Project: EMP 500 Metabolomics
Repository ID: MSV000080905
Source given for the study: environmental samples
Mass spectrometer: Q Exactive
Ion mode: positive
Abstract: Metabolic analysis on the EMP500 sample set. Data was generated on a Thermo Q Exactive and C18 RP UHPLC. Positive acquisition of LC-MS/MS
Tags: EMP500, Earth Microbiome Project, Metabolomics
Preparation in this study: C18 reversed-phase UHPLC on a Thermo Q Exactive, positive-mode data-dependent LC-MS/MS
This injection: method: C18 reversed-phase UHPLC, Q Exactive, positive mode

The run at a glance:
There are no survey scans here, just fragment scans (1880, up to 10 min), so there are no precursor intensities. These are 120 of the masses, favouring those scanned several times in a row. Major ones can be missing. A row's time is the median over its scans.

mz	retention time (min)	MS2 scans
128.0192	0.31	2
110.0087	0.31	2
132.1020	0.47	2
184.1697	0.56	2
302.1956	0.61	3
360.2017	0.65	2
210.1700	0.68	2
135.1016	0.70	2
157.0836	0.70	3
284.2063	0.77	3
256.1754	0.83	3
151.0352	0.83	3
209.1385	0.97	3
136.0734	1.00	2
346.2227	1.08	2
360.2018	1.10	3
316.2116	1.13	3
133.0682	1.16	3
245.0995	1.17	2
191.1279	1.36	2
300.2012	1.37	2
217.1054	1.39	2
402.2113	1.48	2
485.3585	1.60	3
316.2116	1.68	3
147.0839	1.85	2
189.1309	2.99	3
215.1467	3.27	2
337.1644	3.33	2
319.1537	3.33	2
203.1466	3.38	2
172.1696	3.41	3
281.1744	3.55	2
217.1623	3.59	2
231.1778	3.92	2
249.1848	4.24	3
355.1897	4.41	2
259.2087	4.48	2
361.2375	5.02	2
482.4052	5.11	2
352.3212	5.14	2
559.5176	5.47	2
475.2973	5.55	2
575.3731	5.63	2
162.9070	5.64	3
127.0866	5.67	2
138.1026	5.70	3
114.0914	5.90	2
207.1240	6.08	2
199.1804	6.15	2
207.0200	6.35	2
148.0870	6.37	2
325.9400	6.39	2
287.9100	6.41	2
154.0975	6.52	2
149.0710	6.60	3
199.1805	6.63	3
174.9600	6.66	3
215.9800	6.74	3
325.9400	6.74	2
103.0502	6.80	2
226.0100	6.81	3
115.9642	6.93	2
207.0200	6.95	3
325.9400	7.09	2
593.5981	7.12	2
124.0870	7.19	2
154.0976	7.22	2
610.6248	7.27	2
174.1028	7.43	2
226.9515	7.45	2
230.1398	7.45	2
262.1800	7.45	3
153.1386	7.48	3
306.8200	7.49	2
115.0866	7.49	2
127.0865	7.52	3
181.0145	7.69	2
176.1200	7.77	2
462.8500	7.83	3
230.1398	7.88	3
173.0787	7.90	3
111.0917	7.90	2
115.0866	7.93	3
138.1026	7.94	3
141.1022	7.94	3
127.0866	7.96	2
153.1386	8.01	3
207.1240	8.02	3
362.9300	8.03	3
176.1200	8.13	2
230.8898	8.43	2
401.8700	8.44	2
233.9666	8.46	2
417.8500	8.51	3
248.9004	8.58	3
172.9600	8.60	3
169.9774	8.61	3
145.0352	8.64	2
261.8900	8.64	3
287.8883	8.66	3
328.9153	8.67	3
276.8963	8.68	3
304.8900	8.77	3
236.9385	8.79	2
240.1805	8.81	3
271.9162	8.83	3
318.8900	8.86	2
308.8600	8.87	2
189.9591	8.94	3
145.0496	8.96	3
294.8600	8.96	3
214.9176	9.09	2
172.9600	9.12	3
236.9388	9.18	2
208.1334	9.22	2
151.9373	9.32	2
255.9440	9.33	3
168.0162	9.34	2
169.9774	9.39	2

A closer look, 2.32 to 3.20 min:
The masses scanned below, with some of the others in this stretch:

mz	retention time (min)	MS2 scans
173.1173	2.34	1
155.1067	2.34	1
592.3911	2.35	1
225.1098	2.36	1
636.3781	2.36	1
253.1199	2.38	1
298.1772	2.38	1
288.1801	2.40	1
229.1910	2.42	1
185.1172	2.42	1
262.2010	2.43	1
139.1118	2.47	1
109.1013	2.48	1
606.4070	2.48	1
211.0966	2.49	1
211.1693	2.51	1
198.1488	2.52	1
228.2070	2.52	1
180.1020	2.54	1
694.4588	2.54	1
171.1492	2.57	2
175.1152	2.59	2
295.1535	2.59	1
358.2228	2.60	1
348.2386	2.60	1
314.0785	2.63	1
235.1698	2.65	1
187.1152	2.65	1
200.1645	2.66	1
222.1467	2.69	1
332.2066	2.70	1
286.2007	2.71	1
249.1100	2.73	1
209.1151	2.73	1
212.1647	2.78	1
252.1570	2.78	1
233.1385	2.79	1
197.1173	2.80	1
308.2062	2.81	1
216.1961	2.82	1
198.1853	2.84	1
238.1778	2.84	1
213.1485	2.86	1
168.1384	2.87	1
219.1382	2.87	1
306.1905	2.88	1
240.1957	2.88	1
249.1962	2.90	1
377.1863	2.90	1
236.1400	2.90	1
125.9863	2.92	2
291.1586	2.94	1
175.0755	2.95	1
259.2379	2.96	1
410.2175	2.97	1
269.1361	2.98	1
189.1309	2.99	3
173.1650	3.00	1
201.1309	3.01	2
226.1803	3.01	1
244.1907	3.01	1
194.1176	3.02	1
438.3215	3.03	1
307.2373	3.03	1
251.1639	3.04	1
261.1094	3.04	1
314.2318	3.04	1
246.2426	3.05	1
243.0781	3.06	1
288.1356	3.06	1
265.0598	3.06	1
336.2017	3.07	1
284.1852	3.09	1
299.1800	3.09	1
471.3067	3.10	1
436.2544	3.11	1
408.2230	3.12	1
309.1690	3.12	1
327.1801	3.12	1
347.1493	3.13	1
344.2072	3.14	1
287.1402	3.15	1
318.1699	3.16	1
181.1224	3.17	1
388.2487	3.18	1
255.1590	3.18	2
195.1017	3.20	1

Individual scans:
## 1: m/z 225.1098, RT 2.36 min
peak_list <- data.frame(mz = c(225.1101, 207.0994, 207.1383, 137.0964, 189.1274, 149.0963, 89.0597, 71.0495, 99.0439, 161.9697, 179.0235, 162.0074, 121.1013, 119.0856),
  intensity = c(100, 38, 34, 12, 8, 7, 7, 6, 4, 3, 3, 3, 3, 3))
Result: Losses from the precursor: H2O to 207.0994. Ion formula probably C10H18NaO4+. Confidence 0.53.

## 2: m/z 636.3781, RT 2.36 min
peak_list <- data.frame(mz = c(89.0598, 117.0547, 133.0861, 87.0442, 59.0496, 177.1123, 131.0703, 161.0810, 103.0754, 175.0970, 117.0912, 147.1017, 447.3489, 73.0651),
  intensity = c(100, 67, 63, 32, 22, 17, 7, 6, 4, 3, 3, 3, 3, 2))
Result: [M+NH4]+ of C27H54O15, probably COC(=O)COCCOCCOCCOCCOCCOCCOCCOCCOCCOCCOCCOCCO. Confidence 0.72. Likely class: Carboxylic acids and derivatives.
Structure candidates for C27H54O15 [M+NH4]+, most likely first: COC(=O)COCCOCCOCCOCCOCCOCCOCCOCCOCCOCCOCCOCCO: 72%; O=C(O)CCOCCOCCOCCOCCOCCOCCOCCOCCOCCOCCOCCOCCO: 6%; other: 22%

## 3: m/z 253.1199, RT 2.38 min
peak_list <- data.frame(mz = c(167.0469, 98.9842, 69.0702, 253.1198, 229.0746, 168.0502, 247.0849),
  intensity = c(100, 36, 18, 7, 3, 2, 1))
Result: Ion formula probably C10H22O5P+. Confidence 0.71. Likely class: Organic phosphoric acids and derivatives.
Structure candidates for C10H21O5P [M+H]+, most likely first: CC(C)(CO)COP1(=O)OCC(C)(C)CO1 (in silico): 14%; CCC(OP1(=O)OCC(C)(C)CO1)C(C)O: 7%; other: 79%

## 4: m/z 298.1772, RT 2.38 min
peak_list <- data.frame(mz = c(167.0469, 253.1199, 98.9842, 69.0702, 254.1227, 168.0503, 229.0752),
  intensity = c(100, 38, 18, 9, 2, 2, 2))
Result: Losses from the precursor: C2H7N to 253.1199. Ion formula probably C17H25NNaO2+. This ion alone may not settle the call. Confidence 0.76.

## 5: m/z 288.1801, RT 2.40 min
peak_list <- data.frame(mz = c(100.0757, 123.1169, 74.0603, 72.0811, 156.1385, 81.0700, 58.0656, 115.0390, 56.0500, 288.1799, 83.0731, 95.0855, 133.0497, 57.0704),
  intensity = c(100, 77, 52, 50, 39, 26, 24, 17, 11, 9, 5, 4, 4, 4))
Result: Losses from the precursor: C5H8O4 to 156.1385. [M+H]+ of C14H25NO5, probably COC(=O)CCC(=O)OC1CC(C)(C)N(O)C(C)(C)C1. Confidence 0.73.
Structure candidates for C14H25NO5 [M+H]+, most likely first: COC(=O)CCC(=O)OC1CC(C)(C)N(O)C(C)(C)C1: 73%; other: 27%

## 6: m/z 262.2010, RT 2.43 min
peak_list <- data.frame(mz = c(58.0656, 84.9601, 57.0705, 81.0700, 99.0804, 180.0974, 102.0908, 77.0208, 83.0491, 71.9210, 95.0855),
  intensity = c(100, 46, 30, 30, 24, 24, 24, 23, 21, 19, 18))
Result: Ion formula probably C13H28NO4+. Confidence 0.69.

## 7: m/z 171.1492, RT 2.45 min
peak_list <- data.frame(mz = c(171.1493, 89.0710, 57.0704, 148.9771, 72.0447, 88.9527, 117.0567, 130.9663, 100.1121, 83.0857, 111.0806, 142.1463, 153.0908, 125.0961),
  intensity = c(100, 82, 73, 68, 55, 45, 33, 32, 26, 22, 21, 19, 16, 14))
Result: Ion C9H19N2O+, likely [M+H]+ of C9H18N2O; structure open. Confidence 0.81.

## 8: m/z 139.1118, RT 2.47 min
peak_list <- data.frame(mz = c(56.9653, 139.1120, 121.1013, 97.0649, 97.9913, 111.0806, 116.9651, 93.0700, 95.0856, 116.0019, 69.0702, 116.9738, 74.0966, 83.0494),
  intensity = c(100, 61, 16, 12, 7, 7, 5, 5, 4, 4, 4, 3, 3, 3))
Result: Losses from the precursor: H2O to 121.1013, C3H6 to 97.0649. Ion formula C9H15O+; adduct and structure open. Some main peaks are unassigned, so the spectrum may be mixed.

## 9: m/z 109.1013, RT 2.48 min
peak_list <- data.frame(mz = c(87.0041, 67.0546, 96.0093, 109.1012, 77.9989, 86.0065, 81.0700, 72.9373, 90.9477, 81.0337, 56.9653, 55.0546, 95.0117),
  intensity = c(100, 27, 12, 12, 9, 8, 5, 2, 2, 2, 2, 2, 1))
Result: Losses from the precursor: C3H6 to 67.0546. Ion formula C8H13+; adduct and structure open. This scan alone may not settle the call. Some main peaks are unassigned, so the spectrum may be mixed.

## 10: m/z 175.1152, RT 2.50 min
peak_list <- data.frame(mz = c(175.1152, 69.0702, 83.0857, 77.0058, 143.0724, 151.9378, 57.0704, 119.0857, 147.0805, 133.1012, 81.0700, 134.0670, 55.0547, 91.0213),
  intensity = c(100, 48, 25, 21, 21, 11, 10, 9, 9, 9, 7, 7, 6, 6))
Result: Ion C9H19OS+, likely [M+H]+ of C9H18OS; structure open. Confidence 0.74.

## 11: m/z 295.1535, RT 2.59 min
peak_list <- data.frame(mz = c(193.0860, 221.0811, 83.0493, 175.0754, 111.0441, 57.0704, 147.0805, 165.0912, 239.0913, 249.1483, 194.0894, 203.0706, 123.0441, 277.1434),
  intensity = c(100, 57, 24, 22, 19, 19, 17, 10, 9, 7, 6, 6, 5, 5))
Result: Ion formula C16H23O5+; adduct and structure open. Confidence 0.98.

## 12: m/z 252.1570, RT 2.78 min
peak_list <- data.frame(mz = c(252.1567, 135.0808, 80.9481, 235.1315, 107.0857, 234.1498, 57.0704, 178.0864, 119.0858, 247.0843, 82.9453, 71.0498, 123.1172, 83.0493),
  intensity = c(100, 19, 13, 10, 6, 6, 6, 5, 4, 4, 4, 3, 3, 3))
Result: Ion formula C12H23NNaO3+; adduct and structure open. This ion alone may not settle the call. Confidence 0.97.

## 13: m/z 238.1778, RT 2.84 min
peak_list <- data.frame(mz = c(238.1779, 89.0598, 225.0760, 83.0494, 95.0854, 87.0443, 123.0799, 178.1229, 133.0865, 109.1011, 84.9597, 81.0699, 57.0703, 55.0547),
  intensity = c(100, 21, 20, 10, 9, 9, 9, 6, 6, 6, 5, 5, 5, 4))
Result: Ion formula C12H25NNaO2+; adduct and structure open. This ion alone may not settle the call. Confidence 0.98.

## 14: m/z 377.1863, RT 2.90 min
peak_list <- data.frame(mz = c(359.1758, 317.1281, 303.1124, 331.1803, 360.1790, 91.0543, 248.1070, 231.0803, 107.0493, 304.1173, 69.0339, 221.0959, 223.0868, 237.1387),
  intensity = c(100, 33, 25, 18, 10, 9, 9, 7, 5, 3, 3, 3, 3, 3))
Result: Ion C23H25N2O3+, likely [M+H]+ of C23H24N2O3; structure open. Confidence 0.91.

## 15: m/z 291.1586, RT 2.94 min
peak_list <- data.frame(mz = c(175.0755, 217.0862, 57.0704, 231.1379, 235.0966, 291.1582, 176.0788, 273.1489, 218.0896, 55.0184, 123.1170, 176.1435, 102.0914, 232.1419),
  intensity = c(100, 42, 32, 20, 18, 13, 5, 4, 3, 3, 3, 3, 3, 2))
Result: Ion C17H23O4+, likely [M+H]+ of C17H22O4; structure open. Confidence 0.85.

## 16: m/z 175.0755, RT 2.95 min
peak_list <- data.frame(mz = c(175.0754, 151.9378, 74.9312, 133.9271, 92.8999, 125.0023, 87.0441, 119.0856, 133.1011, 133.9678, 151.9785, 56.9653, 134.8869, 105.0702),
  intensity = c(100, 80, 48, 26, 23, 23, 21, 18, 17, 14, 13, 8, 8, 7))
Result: Ion formula C11H11O2+; adduct and structure open. Possibly formed in the source. Some main peaks are unassigned, so the spectrum may be mixed.

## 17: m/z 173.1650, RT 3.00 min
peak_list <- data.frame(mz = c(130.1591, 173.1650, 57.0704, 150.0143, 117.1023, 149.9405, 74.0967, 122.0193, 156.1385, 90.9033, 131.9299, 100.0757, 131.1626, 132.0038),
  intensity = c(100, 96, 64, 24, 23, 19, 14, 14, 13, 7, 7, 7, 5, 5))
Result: Losses from the precursor: NH3 to 156.1385, HNCO to 130.1591, C4H8 to 117.1023. Tentatively 1,1-dibutylurea, CCCCN(CCCC)C(N)=O (C9H20N2O, [M+H]+). Confidence 0.50. Likely class: Organic carbonic acids and derivatives.
Structure candidates for C9H20N2O [M+H]+, most likely first: 1,1-dibutylurea, CCCCN(CCCC)C(N)=O: 50%; other: 50%

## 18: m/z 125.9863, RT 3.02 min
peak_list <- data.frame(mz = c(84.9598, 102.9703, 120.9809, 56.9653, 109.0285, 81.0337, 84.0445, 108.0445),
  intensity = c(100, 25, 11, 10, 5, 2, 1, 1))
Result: Reads as calcium adduct ion (CaC3H4NO2+). Confidence 0.65.

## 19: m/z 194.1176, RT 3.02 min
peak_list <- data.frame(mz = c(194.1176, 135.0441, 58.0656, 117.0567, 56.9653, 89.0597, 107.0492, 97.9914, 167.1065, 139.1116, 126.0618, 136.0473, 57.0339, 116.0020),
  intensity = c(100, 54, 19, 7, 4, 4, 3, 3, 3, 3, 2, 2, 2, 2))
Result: Losses from the precursor: C3H9N to 135.0441. Ion C11H16NO2+, likely [M]+ of C11H16NO2; structure open. Confidence 0.84.
Structure candidates for C11H16NO2 [M]+, most likely first: (4-carboxyphenyl)methyl-trimethylazanium, C[N+](C)(C)Cc1ccc(C(=O)O)cc1: 57%; (3-carboxyphenyl)methyl-trimethylazanium, C[N+](C)(C)Cc1cccc(C(=O)O)c1: 6%; other: 37%

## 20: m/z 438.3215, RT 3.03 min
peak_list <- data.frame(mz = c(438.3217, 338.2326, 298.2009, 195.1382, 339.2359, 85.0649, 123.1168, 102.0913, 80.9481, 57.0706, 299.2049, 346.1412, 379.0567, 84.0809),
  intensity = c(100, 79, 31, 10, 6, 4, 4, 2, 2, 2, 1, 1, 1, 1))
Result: Ion formula probably C25H44NO5+. This scan alone may not settle the call. Confidence 0.80.

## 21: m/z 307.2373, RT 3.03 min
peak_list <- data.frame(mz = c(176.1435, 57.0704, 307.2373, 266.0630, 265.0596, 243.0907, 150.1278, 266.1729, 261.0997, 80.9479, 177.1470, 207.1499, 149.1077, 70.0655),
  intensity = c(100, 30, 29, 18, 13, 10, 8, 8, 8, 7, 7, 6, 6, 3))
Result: Ion formula probably C18H31N2O2+. Confidence 0.65.

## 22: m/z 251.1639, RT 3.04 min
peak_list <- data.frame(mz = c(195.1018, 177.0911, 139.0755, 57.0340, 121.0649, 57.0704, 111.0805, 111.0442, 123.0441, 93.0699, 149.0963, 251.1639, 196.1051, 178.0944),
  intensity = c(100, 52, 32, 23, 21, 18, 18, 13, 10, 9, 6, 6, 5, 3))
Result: Losses from the precursor: C4H8 to 195.1018. Ion C15H23O3+, likely [M+H]+ of C15H22O3; structure open. Confidence 0.87.

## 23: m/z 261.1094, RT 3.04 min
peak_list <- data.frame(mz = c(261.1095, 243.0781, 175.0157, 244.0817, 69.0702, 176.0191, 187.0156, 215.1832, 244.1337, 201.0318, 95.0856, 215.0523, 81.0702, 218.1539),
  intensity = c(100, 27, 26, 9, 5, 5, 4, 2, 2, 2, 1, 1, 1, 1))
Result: Ion formula probably C13H18NaO4+. This scan alone may not settle the call.

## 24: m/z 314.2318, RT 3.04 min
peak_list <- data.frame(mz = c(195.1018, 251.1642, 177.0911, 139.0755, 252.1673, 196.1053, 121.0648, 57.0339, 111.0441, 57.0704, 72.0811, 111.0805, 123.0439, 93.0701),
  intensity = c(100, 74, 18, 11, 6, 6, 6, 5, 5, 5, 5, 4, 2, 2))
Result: Ion formula probably C17H32NO4+. This scan alone may not settle the call. Some main peaks are unassigned, so the spectrum may be mixed.

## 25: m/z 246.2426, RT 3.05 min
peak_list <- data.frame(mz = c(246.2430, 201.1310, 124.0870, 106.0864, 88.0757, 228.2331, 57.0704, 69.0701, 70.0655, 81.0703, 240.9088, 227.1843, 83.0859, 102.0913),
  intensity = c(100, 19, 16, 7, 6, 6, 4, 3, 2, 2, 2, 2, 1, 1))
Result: Losses from the precursor: H2O to 228.2331. Ion formula C14H32NO2+; adduct and structure open.

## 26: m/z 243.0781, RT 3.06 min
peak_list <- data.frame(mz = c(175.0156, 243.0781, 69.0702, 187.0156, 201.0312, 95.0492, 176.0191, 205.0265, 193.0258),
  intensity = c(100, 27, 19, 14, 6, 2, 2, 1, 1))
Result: Losses from the precursor: C4H8 to 187.0156, C5H8 to 175.0156. Ion C11H16O4P+, likely [M+H]+ of C11H15O4P; structure open. Confidence 0.78. Likely class: Organic phosphoric acids and derivatives.
Structure candidates for C11H15O4P [M+H]+, most likely first: CC1(C)COP(=O)(Oc2ccccc2)OC1: 49%; CC1(C)CCOP(=O)(Oc2ccccc2)O1: 8%; CC1CC(C)OP(=O)(Oc2ccccc2)O1: 3%; other: 40%

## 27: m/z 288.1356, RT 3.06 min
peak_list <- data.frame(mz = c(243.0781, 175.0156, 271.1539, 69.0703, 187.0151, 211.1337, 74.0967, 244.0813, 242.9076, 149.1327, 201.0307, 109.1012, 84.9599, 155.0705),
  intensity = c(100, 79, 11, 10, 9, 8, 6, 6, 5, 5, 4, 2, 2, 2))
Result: Losses from the precursor: C2H7N to 243.0781. Fragments with one fitting formula: 74.0967 C4H12N+, 69.0703 C5H9+.

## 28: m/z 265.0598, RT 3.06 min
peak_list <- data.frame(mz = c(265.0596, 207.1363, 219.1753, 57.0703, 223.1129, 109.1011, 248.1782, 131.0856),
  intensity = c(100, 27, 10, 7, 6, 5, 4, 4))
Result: Elutes with scan 26, and the two masses fit one molecule, C11H15O4P, as [M+H]+ there and [M+Na]+ here. The ion is then C11H15NaO4P+.

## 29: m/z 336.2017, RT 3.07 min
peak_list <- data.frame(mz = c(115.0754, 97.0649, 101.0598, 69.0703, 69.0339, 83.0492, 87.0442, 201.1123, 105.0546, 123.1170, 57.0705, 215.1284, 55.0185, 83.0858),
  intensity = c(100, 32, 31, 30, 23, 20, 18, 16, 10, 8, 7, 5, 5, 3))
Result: Ion formula probably C15H30NO7+. Confidence 0.78.

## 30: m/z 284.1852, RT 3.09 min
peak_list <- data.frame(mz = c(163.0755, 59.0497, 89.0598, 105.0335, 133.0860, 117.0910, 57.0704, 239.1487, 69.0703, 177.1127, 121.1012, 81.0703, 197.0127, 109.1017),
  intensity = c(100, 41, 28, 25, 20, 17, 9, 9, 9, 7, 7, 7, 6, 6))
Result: Ion C15H26NO4+, likely [M+NH4]+ of C15H22O4; structure open. This scan alone may not settle the call. Confidence 0.91.

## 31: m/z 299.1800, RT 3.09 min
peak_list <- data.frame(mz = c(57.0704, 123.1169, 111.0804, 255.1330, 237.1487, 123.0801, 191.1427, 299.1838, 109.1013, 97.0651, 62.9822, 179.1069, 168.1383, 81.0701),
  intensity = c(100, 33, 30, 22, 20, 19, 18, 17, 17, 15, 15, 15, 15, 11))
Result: Fragments with one fitting formula: 123.1169 C9H15+, 109.1013 C8H13+, 97.0651 C6H9O+, 81.0701 C6H9+, 57.0704 C4H9+. Candidate ion formulas, none certain: C15H27N2O2S+ 0.37.

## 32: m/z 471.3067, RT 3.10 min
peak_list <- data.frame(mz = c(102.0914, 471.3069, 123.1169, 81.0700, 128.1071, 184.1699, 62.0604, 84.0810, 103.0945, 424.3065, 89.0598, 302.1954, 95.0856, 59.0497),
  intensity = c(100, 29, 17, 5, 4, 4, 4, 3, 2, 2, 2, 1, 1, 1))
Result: Ion formula probably C24H43N2O7+. Confidence 0.80.

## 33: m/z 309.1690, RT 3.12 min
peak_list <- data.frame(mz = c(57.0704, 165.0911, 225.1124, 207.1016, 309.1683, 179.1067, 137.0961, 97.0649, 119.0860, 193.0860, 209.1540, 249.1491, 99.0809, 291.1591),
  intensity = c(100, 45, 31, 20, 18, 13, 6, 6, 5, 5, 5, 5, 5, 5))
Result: Ion formula probably C17H25O5+. Possibly formed in the source. Confidence 0.74.

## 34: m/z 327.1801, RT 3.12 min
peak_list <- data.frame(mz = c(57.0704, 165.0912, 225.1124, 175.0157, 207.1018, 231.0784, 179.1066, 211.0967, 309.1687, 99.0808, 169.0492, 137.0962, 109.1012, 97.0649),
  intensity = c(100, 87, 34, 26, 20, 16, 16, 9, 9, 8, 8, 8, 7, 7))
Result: Ion C17H27O6+, likely [M+H]+ of C17H26O6; structure open. Confidence 0.94.
Structure candidates for C17H26O6 [M+H]+, most likely first: CC(=O)OC1C=C(CO)C(=O)C(OC(=O)CC(C)C)C1C(C)C: 8%; CCC(C)C(=O)OC1C=C(CO)C(=O)C(OC(C)=O)C1C(C)C: 5%; other: 87%

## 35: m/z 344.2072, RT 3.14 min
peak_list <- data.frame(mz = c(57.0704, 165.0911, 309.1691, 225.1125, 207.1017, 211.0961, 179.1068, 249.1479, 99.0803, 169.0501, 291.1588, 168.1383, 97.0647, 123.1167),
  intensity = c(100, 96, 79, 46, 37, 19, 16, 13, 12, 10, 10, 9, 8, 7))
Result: Appears at about the same time as scan 34, and the two masses fit one molecule, C17H26O6, as [M+H]+ there and [M+NH4]+ here. That would make the ion C17H30NO6+.

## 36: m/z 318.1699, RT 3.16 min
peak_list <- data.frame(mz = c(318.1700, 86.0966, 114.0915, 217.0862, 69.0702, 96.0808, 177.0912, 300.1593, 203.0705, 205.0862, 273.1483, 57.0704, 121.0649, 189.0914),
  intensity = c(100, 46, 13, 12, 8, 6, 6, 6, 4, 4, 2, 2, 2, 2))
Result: Ion formula C18H24NO4+; adduct and structure open. Confidence 0.99.

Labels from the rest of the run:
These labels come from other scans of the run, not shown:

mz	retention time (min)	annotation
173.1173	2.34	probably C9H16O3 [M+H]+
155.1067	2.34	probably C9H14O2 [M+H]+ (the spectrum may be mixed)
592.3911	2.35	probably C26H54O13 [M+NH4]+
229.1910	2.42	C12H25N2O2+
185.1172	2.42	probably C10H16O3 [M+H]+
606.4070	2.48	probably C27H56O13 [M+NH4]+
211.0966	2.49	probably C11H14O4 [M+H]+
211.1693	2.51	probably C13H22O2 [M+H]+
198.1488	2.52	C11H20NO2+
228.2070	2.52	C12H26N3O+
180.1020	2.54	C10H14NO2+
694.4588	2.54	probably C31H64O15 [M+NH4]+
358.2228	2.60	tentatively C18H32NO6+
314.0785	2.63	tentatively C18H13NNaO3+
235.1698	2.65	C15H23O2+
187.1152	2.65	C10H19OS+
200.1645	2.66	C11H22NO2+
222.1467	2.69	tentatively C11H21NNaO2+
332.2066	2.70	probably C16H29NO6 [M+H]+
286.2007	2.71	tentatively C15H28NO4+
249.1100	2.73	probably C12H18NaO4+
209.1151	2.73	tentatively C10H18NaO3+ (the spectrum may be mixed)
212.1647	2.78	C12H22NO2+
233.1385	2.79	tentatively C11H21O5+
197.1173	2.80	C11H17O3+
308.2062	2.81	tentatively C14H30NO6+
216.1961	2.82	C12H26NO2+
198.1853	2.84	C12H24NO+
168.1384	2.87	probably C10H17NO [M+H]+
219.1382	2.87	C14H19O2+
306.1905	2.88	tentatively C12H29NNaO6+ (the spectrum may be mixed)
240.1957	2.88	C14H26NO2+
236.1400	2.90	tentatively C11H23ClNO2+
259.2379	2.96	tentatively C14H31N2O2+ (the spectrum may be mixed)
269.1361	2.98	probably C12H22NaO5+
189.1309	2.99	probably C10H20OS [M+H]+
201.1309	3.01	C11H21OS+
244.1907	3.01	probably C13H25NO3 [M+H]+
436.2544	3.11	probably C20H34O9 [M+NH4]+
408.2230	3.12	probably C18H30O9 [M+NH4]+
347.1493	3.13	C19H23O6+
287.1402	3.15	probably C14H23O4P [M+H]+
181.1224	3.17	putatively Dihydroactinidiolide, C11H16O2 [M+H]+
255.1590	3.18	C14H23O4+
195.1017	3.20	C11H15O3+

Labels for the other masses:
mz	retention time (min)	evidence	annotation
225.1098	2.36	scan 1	tentatively C10H18NaO4+
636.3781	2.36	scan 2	likely COC(=O)COCCOCCOCCOCCOCCOCCOCCOCCOCCOCCOCCOCCO, C27H54O15 [M+NH4]+, usually a lab contaminant
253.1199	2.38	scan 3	tentatively C10H22O5P+
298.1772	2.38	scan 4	tentatively C17H25NNaO2+
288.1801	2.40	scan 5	likely COC(=O)CCC(=O)OC1CC(C)(C)N(O)C(C)(C)C1, C14H25NO5 [M+H]+, usually a lab contaminant
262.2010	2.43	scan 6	tentatively C13H28NO4+
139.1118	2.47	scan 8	probably C9H15O+ (the spectrum may be mixed)
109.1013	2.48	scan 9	probably C8H13+ (the spectrum may be mixed)
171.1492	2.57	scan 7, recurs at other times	probably C9H18N2O [M+H]+ (perhaps background, or a peak's tail)
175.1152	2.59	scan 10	probably C9H18OS [M+H]+
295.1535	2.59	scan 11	C16H23O5+
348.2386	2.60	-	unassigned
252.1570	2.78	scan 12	probably C12H23NNaO3+
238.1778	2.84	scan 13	probably C12H25NNaO2+
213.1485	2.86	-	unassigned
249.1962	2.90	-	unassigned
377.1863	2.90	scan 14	probably C23H24N2O3 [M+H]+
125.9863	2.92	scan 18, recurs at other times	probably a calcium adduct ion (perhaps background, or a peak's tail)
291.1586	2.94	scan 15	probably C17H22O4 [M+H]+
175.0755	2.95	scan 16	probably C11H11O2+ (the spectrum may be mixed)
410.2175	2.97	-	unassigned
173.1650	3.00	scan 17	tentatively 1,1-dibutylurea, C9H20N2O [M+H]+
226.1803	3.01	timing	probably [M+H-H2O]+ of the molecule that gives 244.1907 (C13H25NO3)
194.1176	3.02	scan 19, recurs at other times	probably C11H16NO2 [M]+ (perhaps background, or a peak's tail)
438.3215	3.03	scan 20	tentatively C25H44NO5+
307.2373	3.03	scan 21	tentatively C18H31N2O2+
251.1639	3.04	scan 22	probably C15H22O3 [M+H]+
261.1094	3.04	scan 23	tentatively C13H18NaO4+
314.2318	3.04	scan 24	tentatively C17H32NO4+ (the spectrum may be mixed)
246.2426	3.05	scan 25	probably C14H32NO2+
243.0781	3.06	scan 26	probably C11H15O4P [M+H]+
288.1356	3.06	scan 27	unassigned
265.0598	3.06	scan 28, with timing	probably [M+Na]+ of the molecule that gives 243.0781 (C11H15O4P)
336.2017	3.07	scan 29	tentatively C15H30NO7+
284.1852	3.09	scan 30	probably C15H22O4 [M+NH4]+
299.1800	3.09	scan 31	unassigned
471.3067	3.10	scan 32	tentatively C24H43N2O7+
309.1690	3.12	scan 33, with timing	probably [M+H-H2O]+ of the molecule that gives 327.1801 (C17H26O6)
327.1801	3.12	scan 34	probably C17H26O6 [M+H]+
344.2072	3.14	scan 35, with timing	probably [M+NH4]+ of the molecule that gives 327.1801 (C17H26O6)
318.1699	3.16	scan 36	C18H24NO4+
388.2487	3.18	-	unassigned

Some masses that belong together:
- At 3.01 min, 2 masses probably come from one molecule, C13H25NO3: 244.1907 [M+H]+ and 226.1803 [M+H-H2O]+.
- At 3.06 min, 2 masses probably come from one molecule, C11H15O4P: 243.0781 [M+H]+ and 265.0598 [M+Na]+.
- At 3.12 min, 3 masses probably come from one molecule, C17H26O6: 327.1801 [M+H]+, 344.2072 [M+NH4]+ and 309.1690 [M+H-H2O]+.